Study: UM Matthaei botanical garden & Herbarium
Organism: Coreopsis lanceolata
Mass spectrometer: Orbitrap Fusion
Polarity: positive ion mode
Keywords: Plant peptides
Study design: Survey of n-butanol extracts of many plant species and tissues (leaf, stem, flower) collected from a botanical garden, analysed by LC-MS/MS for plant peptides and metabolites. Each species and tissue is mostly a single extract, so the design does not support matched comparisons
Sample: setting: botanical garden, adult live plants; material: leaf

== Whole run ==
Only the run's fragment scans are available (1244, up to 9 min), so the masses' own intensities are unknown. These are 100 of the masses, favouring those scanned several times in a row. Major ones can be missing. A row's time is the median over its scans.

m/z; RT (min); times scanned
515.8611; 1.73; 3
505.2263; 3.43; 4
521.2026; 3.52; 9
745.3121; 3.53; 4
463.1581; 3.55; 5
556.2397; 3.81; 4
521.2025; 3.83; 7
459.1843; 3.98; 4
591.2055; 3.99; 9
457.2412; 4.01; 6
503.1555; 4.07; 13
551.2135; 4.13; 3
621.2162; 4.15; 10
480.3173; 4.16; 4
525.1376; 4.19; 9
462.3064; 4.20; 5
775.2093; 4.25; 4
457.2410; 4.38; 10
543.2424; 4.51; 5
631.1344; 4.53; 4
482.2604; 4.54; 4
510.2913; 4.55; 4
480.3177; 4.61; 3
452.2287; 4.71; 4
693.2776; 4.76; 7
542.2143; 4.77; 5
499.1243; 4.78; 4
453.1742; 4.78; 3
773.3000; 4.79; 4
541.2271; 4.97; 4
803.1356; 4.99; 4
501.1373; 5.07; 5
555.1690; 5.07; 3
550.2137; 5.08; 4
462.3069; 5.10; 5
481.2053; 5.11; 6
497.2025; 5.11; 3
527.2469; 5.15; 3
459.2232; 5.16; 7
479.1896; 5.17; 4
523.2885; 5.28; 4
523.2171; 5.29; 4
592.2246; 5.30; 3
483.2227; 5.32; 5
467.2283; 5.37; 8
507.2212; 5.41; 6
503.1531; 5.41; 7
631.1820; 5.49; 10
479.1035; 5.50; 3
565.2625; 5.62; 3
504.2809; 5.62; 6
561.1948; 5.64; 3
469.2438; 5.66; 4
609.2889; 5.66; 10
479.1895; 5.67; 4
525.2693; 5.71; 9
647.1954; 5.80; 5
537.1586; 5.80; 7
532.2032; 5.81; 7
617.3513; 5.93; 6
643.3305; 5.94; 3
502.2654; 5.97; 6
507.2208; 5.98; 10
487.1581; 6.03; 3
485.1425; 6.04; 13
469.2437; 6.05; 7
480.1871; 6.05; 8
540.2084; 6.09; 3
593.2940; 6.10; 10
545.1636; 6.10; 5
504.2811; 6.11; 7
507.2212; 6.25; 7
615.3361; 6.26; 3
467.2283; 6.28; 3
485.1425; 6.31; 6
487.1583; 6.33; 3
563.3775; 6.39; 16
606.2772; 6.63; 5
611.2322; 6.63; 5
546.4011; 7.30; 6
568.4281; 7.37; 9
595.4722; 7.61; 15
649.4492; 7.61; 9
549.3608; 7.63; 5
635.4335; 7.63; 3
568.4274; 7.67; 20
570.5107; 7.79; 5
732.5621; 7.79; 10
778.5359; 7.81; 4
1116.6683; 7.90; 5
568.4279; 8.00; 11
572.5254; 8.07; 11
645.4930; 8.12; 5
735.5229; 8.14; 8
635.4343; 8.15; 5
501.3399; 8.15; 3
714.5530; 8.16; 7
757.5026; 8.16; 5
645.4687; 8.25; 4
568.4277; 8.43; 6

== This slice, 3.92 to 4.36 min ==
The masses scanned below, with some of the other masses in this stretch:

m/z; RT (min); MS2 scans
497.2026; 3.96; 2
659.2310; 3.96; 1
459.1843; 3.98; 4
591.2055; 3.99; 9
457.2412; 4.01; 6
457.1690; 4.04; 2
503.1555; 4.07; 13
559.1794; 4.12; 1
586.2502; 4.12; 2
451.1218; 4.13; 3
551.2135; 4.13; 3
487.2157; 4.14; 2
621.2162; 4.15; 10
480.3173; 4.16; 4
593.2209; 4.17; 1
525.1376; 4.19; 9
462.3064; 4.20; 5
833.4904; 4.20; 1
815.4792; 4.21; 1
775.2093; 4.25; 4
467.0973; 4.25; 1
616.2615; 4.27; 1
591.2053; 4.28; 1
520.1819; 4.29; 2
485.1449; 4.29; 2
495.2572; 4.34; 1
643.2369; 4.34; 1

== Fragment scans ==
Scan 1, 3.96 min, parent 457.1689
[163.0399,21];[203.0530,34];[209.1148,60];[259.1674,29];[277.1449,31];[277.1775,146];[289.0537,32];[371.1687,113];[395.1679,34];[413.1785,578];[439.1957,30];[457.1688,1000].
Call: Likely formula C19H30O11 ([M+Na]+, ion C19H30NaO11+). Confidence 0.88.
Fragment ions:
  203.0530: C6H12NaO6+
  209.1148: C10H18NaO3+
  259.1674: C15H24NaO2+ (loss of C4H6O9)
  277.1449: C16H21O4+
  277.1775: C15H26NaO3+ (loss of C4H4O8)
  289.0537: C9H14NaO9+ (loss of C10H16O2)
  371.1687: C16H28NaO8+ (loss of C3H2O3)
  395.1679: C18H28NaO8+ (loss of CH2O3)
  413.1785: C18H30NaO9+ (loss of CO2)
  457.1688: precursor

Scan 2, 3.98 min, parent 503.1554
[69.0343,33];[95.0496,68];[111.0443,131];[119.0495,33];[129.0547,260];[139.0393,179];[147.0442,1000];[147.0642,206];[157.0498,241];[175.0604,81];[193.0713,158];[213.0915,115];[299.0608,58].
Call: Likely formula C25H26O11 ([M+H]+, ion C25H27O11+). Confidence 0.85.
Fragment ions:
  95.0496: C6H7O+
  111.0443: C6H7O2+
  129.0547: C6H9O3+
  139.0393: C7H7O3+
  147.0442: C9H7O2+
  157.0498: C7H9O4+
  175.0604: C7H11O5+
  193.0713: C7H13O6+
  213.0915: C14H13O2+
  299.0608: C9H15O11+

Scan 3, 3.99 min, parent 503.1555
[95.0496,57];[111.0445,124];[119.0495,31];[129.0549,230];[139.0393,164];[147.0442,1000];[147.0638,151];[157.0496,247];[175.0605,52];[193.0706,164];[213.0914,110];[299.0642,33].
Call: Likely formula C25H26O11 ([M+H]+, ion C25H27O11+). Confidence 0.86.
Fragment ions:
  95.0496: C6H7O+
  111.0445: C6H7O2+
  129.0549: C6H9O3+
  139.0393: C7H7O3+
  147.0442: C9H7O2+
  157.0496: C7H9O4+
  175.0605: C7H11O5+
  193.0706: C7H13O6+
  213.0914: C14H13O2+

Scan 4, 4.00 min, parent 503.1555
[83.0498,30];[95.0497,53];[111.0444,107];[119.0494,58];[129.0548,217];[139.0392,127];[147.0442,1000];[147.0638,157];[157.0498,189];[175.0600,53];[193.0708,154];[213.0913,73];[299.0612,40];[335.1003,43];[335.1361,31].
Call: Likely formula C25H26O11 ([M+H]+, ion C25H27O11+). Confidence 0.85.
Fragment ions:
  95.0497: C6H7O+
  111.0444: C6H7O2+
  119.0494: C8H7O+
  129.0548: C6H9O3+
  139.0392: C7H7O3+
  147.0442: C9H7O2+
  157.0498: C7H9O4+
  175.0600: C7H11O5+
  193.0708: C7H13O6+
  213.0913: C14H13O2+

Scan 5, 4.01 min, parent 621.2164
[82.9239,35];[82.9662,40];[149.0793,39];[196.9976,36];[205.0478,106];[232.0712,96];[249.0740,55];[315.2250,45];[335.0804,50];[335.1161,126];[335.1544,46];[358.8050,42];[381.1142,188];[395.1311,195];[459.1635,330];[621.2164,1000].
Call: The ion is C28H38NaO14+. This scan alone may not settle the call. Confidence 0.92.
Fragment ions:
  205.0478: C9H10NaO4+
  232.0712: C11H13NaO4+•
  249.0740: C11H14NaO5+
  395.1311: C17H24NaO9+
  459.1635: C22H28NaO9+ (loss of C6H10O5)
  621.2164: precursor

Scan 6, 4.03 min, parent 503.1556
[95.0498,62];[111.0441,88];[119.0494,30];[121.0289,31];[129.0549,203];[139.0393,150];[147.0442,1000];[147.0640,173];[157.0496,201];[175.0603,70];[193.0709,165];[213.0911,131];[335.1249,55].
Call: Likely formula C25H26O11 ([M+H]+, ion C25H27O11+). Confidence 0.86.
Fragment ions:
  95.0498: C6H7O+
  111.0441: C6H7O2+
  129.0549: C6H9O3+
  139.0393: C7H7O3+
  147.0442: C9H7O2+
  157.0496: C7H9O4+
  175.0603: C7H11O5+
  193.0709: C7H13O6+
  213.0911: C14H13O2+

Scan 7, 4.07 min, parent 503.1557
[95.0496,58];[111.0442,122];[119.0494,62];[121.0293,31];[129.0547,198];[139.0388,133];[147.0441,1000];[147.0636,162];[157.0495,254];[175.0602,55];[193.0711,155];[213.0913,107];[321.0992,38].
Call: Likely formula C25H26O11 ([M+H]+, ion C25H27O11+). Confidence 0.85.
Fragment ions:
  95.0496: C6H7O+
  111.0442: C6H7O2+
  119.0494: C8H7O+
  129.0547: C6H9O3+
  139.0388: C7H7O3+
  147.0441: C9H7O2+
  157.0495: C7H9O4+
  175.0602: C7H11O5+
  193.0711: C7H13O6+
  213.0913: C14H13O2+

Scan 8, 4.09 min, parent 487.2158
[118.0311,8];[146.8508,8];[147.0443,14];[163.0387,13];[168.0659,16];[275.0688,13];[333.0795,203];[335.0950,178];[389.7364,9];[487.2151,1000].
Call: [M+Na]+ of C21H36O11; a weak lead is C=CC(C)(CCC=C(C)CO)OC1OC(COC2OCC(O)C(O)C2O)C(O)C(O)C1O or something close to it. Confidence 0.51. Class: Fatty Acyls.
Ranked candidates for C21H36O11 [M+Na]+:
  C=CC(C)(CCC=C(C)CO)OC1OC(COC2OCC(O)C(O)C2O)C(O)C(O)C1O: 0.17
  other: 0.83
Fragment ions:
  147.0443: C9H7O2+
  163.0387: C9H7O3+
  333.0795: C11H18NaO10+ (loss of C10H18O)
  335.0950: C11H20NaO10+ (loss of C10H16O)
  487.2151: precursor

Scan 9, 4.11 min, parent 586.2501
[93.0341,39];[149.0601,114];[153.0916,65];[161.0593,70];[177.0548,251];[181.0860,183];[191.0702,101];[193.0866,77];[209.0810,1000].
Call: [M+NH4]+ of C27H36O13; a weak lead is Citrusin B, COc1cc(C(O)C(CO)Oc2c(OC)cc(C=CCO)cc2OC)ccc1OC1OC(CO)C(O)C(O)C1O or something close to it. Confidence 0.52.
Ranked candidates for C27H36O13 [M+NH4]+:
  Citrusin B, COc1cc(C(O)C(CO)Oc2c(OC)cc(C=CCO)cc2OC)ccc1OC1OC(CO)C(O)C(O)C1O: 0.30
  Guaiacylglycerol beta-sinapyl ether 7-O-glucoside, COc1cc(C(OC2OC(CO)C(O)C(O)C2O)C(CO)Oc2c(OC)cc(C=CCO)cc2OC)ccc1O: 0.11
  COc1cc(C(O)C(CO)Oc2c(OC)cc(C=CCOC3OC(CO)C(O)C(O)C3O)cc2OC)ccc1O: 0.03
  other: 0.56
Fragment ions:
  149.0601: C9H9O2+
  153.0916: C9H13O2+
  161.0593: C10H9O2+
  177.0548: C10H9O3+
  181.0860: C10H13O3+
  191.0702: C11H11O3+
  193.0866: C11H13O3+
  209.0810: C11H13O4+

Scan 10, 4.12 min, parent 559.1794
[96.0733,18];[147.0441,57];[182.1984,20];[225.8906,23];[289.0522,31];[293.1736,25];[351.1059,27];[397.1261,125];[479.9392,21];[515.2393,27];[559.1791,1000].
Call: Best ion formula, uncertain: C26H32NaO12+. Confidence 0.90.
Ranked candidates for C26H32O12 [M+Na]+:
  Luzonoside d, COC(=O)C1=COC(OC2OC(CO)C(O)C(O)C2O)C2C(COC(=O)C=Cc3ccc(O)cc3)CCC12: 0.42
  COC(=O)C1=COC(OC2OC(CO)C(O)C(O)C2O)C2CC(COC(=O)C=Cc3ccc(O)cc3)CC12: 0.13
  COc1cc(C(CCOC(=O)C=Cc2ccc(O)cc2)OC2OC(CO)C(O)C(O)C2O)cc(OC)c1O: 0.04
  other: 0.41
Fragment ions:
  147.0441: C9H7O2+
  289.0522: C9H14NaO9+
  293.1736: C15H26NaO4+
  351.1059: C15H20NaO8+
  397.1261: C20H22NaO7+ (loss of C6H10O5)
  559.1791: precursor

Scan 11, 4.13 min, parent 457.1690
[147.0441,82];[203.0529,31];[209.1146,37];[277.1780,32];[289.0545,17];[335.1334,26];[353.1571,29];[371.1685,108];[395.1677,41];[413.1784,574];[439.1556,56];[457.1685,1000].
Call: Likely formula C19H30O11 ([M+Na]+, ion C19H30NaO11+). Confidence 0.88.
Fragment ions:
  147.0441: C9H7O2+
  203.0529: C6H12NaO6+
  209.1146: C10H18NaO3+
  277.1780: C15H26NaO3+ (loss of C4H4O8)
  353.1571: C16H26NaO7+ (loss of C3H4O4)
  371.1685: C16H28NaO8+ (loss of C3H2O3)
  395.1677: C18H28NaO8+ (loss of CH2O3)
  413.1784: C18H30NaO9+ (loss of CO2)
  457.1685: precursor

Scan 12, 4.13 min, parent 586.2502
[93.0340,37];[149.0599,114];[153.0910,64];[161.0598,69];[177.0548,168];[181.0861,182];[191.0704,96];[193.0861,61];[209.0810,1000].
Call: [M+NH4]+ of C27H36O13; a weak lead is Citrusin B, COc1cc(C(O)C(CO)Oc2c(OC)cc(C=CCO)cc2OC)ccc1OC1OC(CO)C(O)C(O)C1O or something close to it. Confidence 0.52.
Ranked candidates for C27H36O13 [M+NH4]+:
  Citrusin B, COc1cc(C(O)C(CO)Oc2c(OC)cc(C=CCO)cc2OC)ccc1OC1OC(CO)C(O)C(O)C1O: 0.30
  Guaiacylglycerol beta-sinapyl ether 7-O-glucoside, COc1cc(C(OC2OC(CO)C(O)C(O)C2O)C(CO)Oc2c(OC)cc(C=CCO)cc2OC)ccc1O: 0.11
  COc1cc(C(O)C(CO)Oc2c(OC)cc(C=CCOC3OC(CO)C(O)C(O)C3O)cc2OC)ccc1O: 0.03
  other: 0.56
Fragment ions:
  149.0599: C9H9O2+
  153.0910: C9H13O2+
  161.0598: C10H9O2+
  177.0548: C10H9O3+
  181.0861: C10H13O3+
  191.0704: C11H11O3+
  193.0861: C11H13O3+
  209.0810: C11H13O4+

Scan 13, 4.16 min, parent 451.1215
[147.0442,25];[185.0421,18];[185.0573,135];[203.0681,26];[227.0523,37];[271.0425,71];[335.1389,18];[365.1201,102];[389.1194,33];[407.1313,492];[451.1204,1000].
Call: Likely formula C19H24O11 ([M+Na]+, ion C19H24NaO11+). Confidence 0.98.
Ranked candidates for C19H24O11 [M+Na]+:
  COc1cc(C=CCO)ccc1OC1OC(COC(=O)CC(=O)O)C(O)C(O)C1O (in silico): 0.13
  other: 0.87
Fragment ions:
  147.0442: C9H7O2+
  185.0573: C10H10NaO2+
  203.0681: C10H12NaO3+
  227.0523: C8H12NaO6+
  271.0425: C9H12NaO8+ (loss of C10H12O3)
  365.1201: C16H22NaO8+ (loss of C3H2O3)
  389.1194: C18H22NaO8+ (loss of CH2O3)
  407.1313: C18H24NaO9+ (loss of CO2)
  451.1204: precursor

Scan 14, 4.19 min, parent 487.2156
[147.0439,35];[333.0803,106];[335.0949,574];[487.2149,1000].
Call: [M+Na]+ of C21H36O11; a weak lead is C=CC(C)(CCC=C(C)CO)OC1OC(COC2OCC(O)C(O)C2O)C(O)C(O)C1O or something close to it. Confidence 0.51. Class: Fatty Acyls.
Ranked candidates for C21H36O11 [M+Na]+:
  C=CC(C)(CCC=C(C)CO)OC1OC(COC2OCC(O)C(O)C2O)C(O)C(O)C1O: 0.17
  other: 0.83
Fragment ions:
  147.0439: C9H7O2+
  333.0803: C11H18NaO10+ (loss of C10H18O)
  335.0949: C11H20NaO10+ (loss of C10H16O)
  487.2149: precursor

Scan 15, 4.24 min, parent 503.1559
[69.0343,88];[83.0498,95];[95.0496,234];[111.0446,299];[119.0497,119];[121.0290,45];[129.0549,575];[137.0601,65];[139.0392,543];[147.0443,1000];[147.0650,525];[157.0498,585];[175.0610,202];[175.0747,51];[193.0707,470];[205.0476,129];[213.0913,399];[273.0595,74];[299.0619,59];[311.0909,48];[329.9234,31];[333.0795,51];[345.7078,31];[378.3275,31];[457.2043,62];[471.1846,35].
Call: Likely formula C25H26O11 ([M+H]+, ion C25H27O11+). Confidence 0.86.
Fragment ions:
  69.0343: C4H5O+
  83.0498: C5H7O+
  95.0496: C6H7O+
  111.0446: C6H7O2+
  119.0497: C8H7O+
  121.0290: C7H5O2+
  129.0549: C6H9O3+
  137.0601: C8H9O2+
  139.0392: C7H7O3+
  147.0443: C9H7O2+
  147.0650: C6H11O4+
  157.0498: C7H9O4+
  175.0610: C7H11O5+
  175.0747: C11H11O2+
  193.0707: C7H13O6+
  213.0913: C14H13O2+
  299.0619: C9H15O11+
  311.0909: C18H15O5+ (loss of C7H12O6)

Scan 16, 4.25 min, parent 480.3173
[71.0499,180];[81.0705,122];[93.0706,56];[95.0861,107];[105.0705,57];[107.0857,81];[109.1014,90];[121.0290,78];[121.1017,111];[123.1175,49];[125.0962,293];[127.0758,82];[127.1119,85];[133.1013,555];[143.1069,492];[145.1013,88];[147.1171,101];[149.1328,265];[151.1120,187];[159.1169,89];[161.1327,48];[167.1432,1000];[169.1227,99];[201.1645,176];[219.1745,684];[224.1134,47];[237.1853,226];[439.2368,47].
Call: Likely formula C23H42O9 ([M+NH4]+, ion C23H46NO9+). Confidence 0.94.
Fragment ions:
  71.0499: C4H7O+
  81.0705: C6H9+
  93.0706: C7H9+
  95.0861: C7H11+
  105.0705: C8H9+
  107.0857: C8H11+
  109.1014: C8H13+
  121.0290: C7H5O2+
  121.1017: C9H13+
  123.1175: C9H15+
  125.0962: C8H13O+
  127.0758: C7H11O2+
  127.1119: C8H15O+
  133.1013: C10H13+
  143.1069: C8H15O2+
  145.1013: C11H13+
  147.1171: C11H15+
  149.1328: C11H17+
  151.1120: C10H15O+
  159.1169: C12H15+
  161.1327: C12H17+
  167.1432: C11H19O+
  169.1227: C10H17O2+
  201.1645: C15H21+
  219.1745: C15H23O+
  224.1134: C8H18NO6+
  237.1853: C15H25O2+

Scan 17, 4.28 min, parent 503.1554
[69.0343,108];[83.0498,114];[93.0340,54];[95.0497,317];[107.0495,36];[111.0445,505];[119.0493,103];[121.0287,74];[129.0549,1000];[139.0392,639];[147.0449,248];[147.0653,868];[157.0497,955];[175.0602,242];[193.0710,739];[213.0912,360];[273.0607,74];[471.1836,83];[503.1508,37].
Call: Likely formula C25H26O11 ([M+H]+, ion C25H27O11+). Confidence 0.86.
Fragment ions:
  69.0343: C4H5O+
  83.0498: C5H7O+
  93.0340: C6H5O+
  95.0497: C6H7O+
  111.0445: C6H7O2+
  119.0493: C8H7O+
  121.0287: C7H5O2+
  129.0549: C6H9O3+
  139.0392: C7H7O3+
  147.0449: C9H7O2+
  147.0653: C6H11O4+
  157.0497: C7H9O4+
  175.0602: C7H11O5+
  193.0710: C7H13O6+
  213.0912: C14H13O2+
  273.0607: C11H13O8+
  503.1508: precursor

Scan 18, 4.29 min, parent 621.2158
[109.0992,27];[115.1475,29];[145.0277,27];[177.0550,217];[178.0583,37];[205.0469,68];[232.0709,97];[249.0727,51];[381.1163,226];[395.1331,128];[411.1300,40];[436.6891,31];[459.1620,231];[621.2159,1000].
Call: Likely formula C28H38O14 ([M+Na]+, ion C28H38NaO14+). Confidence 0.95. Class: Lignan glycosides.
Ranked candidates for C28H38O14 [M+Na]+:
  COc1cc(C=CCO)cc(OC)c1OC(CO)C(O)c1cc(OC)c(OC2OC(CO)C(O)C(O)C2O)c(OC)c1: 0.44
  COc1cc(C(O)C(COC2OC(CO)C(O)C(O)C2O)Oc2c(OC)cc(CC=CO)cc2OC)cc(OC)c1O: 0.04
  COc1cc(OC(CO)C(O)c2cc(OC)c(OC3OC(CO)C(O)C(O)C3O)c(OC)c2)c(OC)cc1C=CCO: 0.04
  other: 0.48
Fragment ions:
  115.1475: C8H19+
  145.0277: C9H5O2+
  177.0550: C10H9O3+
  205.0469: C9H10NaO4+
  232.0709: C11H13NaO4+•
  249.0727: C11H14NaO5+
  381.1163: C16H22NaO9+
  411.1300: C19H23O10+
  459.1620: C22H28NaO9+ (loss of C6H10O5)
  621.2159: precursor

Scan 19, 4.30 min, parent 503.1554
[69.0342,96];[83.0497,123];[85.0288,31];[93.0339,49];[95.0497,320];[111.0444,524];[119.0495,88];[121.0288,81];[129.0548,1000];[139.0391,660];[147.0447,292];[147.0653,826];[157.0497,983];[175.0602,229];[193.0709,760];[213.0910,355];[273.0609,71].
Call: The ion is C25H27O11+. Confidence 0.95.
Fragment ions:
  69.0342: C4H5O+
  83.0497: C5H7O+
  93.0339: C6H5O+
  95.0497: C6H7O+
  111.0444: C6H7O2+
  119.0495: C8H7O+
  121.0288: C7H5O2+
  129.0548: C6H9O3+
  139.0391: C7H7O3+
  147.0447: C9H7O2+
  147.0653: C6H11O4+
  157.0497: C7H9O4+
  175.0602: C7H11O5+
  193.0709: C7H13O6+
  213.0910: C14H13O2+
  273.0609: C11H13O8+

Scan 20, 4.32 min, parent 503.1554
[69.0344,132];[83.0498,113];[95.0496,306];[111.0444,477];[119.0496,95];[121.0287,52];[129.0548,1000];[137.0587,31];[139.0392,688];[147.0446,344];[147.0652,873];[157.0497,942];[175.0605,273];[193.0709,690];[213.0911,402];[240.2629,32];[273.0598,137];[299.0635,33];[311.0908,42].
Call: The ion is C25H27O11+. Confidence 0.95.
Fragment ions:
  69.0344: C4H5O+
  83.0498: C5H7O+
  95.0496: C6H7O+
  111.0444: C6H7O2+
  119.0496: C8H7O+
  121.0287: C7H5O2+
  129.0548: C6H9O3+
  139.0392: C7H7O3+
  147.0446: C9H7O2+
  147.0652: C6H11O4+
  157.0497: C7H9O4+
  175.0605: C7H11O5+
  193.0709: C7H13O6+
  213.0911: C14H13O2+
  273.0598: C11H13O8+
  311.0908: C18H15O5+ (loss of C7H12O6)

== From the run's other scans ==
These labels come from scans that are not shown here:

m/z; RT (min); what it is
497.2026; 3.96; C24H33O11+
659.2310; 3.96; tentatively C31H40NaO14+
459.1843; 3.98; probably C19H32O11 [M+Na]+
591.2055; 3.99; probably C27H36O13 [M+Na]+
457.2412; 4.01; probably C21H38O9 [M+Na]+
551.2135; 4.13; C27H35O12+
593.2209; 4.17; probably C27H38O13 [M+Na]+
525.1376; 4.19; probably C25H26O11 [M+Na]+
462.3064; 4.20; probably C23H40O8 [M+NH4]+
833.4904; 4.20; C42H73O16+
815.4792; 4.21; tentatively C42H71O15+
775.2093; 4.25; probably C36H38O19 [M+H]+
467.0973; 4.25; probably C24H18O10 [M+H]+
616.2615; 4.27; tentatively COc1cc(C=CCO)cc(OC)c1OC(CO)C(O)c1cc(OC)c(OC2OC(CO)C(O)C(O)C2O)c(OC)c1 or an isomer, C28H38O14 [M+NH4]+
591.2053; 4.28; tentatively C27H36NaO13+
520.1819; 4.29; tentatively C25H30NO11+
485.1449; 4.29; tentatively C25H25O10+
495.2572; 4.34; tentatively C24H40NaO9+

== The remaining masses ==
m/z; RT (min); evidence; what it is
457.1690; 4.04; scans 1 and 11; probably C19H30O11 [M+Na]+
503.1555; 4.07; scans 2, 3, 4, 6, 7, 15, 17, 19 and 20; probably C25H26O11 [M+H]+
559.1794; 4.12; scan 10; tentatively C26H32NaO12+
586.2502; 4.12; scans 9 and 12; tentatively Citrusin B or an isomer, C27H36O13 [M+NH4]+
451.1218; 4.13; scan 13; probably C19H24O11 [M+Na]+
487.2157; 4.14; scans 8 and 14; tentatively C=CC(C)(CCC=C(C)CO)OC1OC(COC2OCC(O)C(O)C2O)C(O)C(O)C1O or an isomer, C21H36O11 [M+Na]+
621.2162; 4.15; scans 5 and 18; probably C28H38O14 [M+Na]+
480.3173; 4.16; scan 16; probably C23H42O9 [M+NH4]+
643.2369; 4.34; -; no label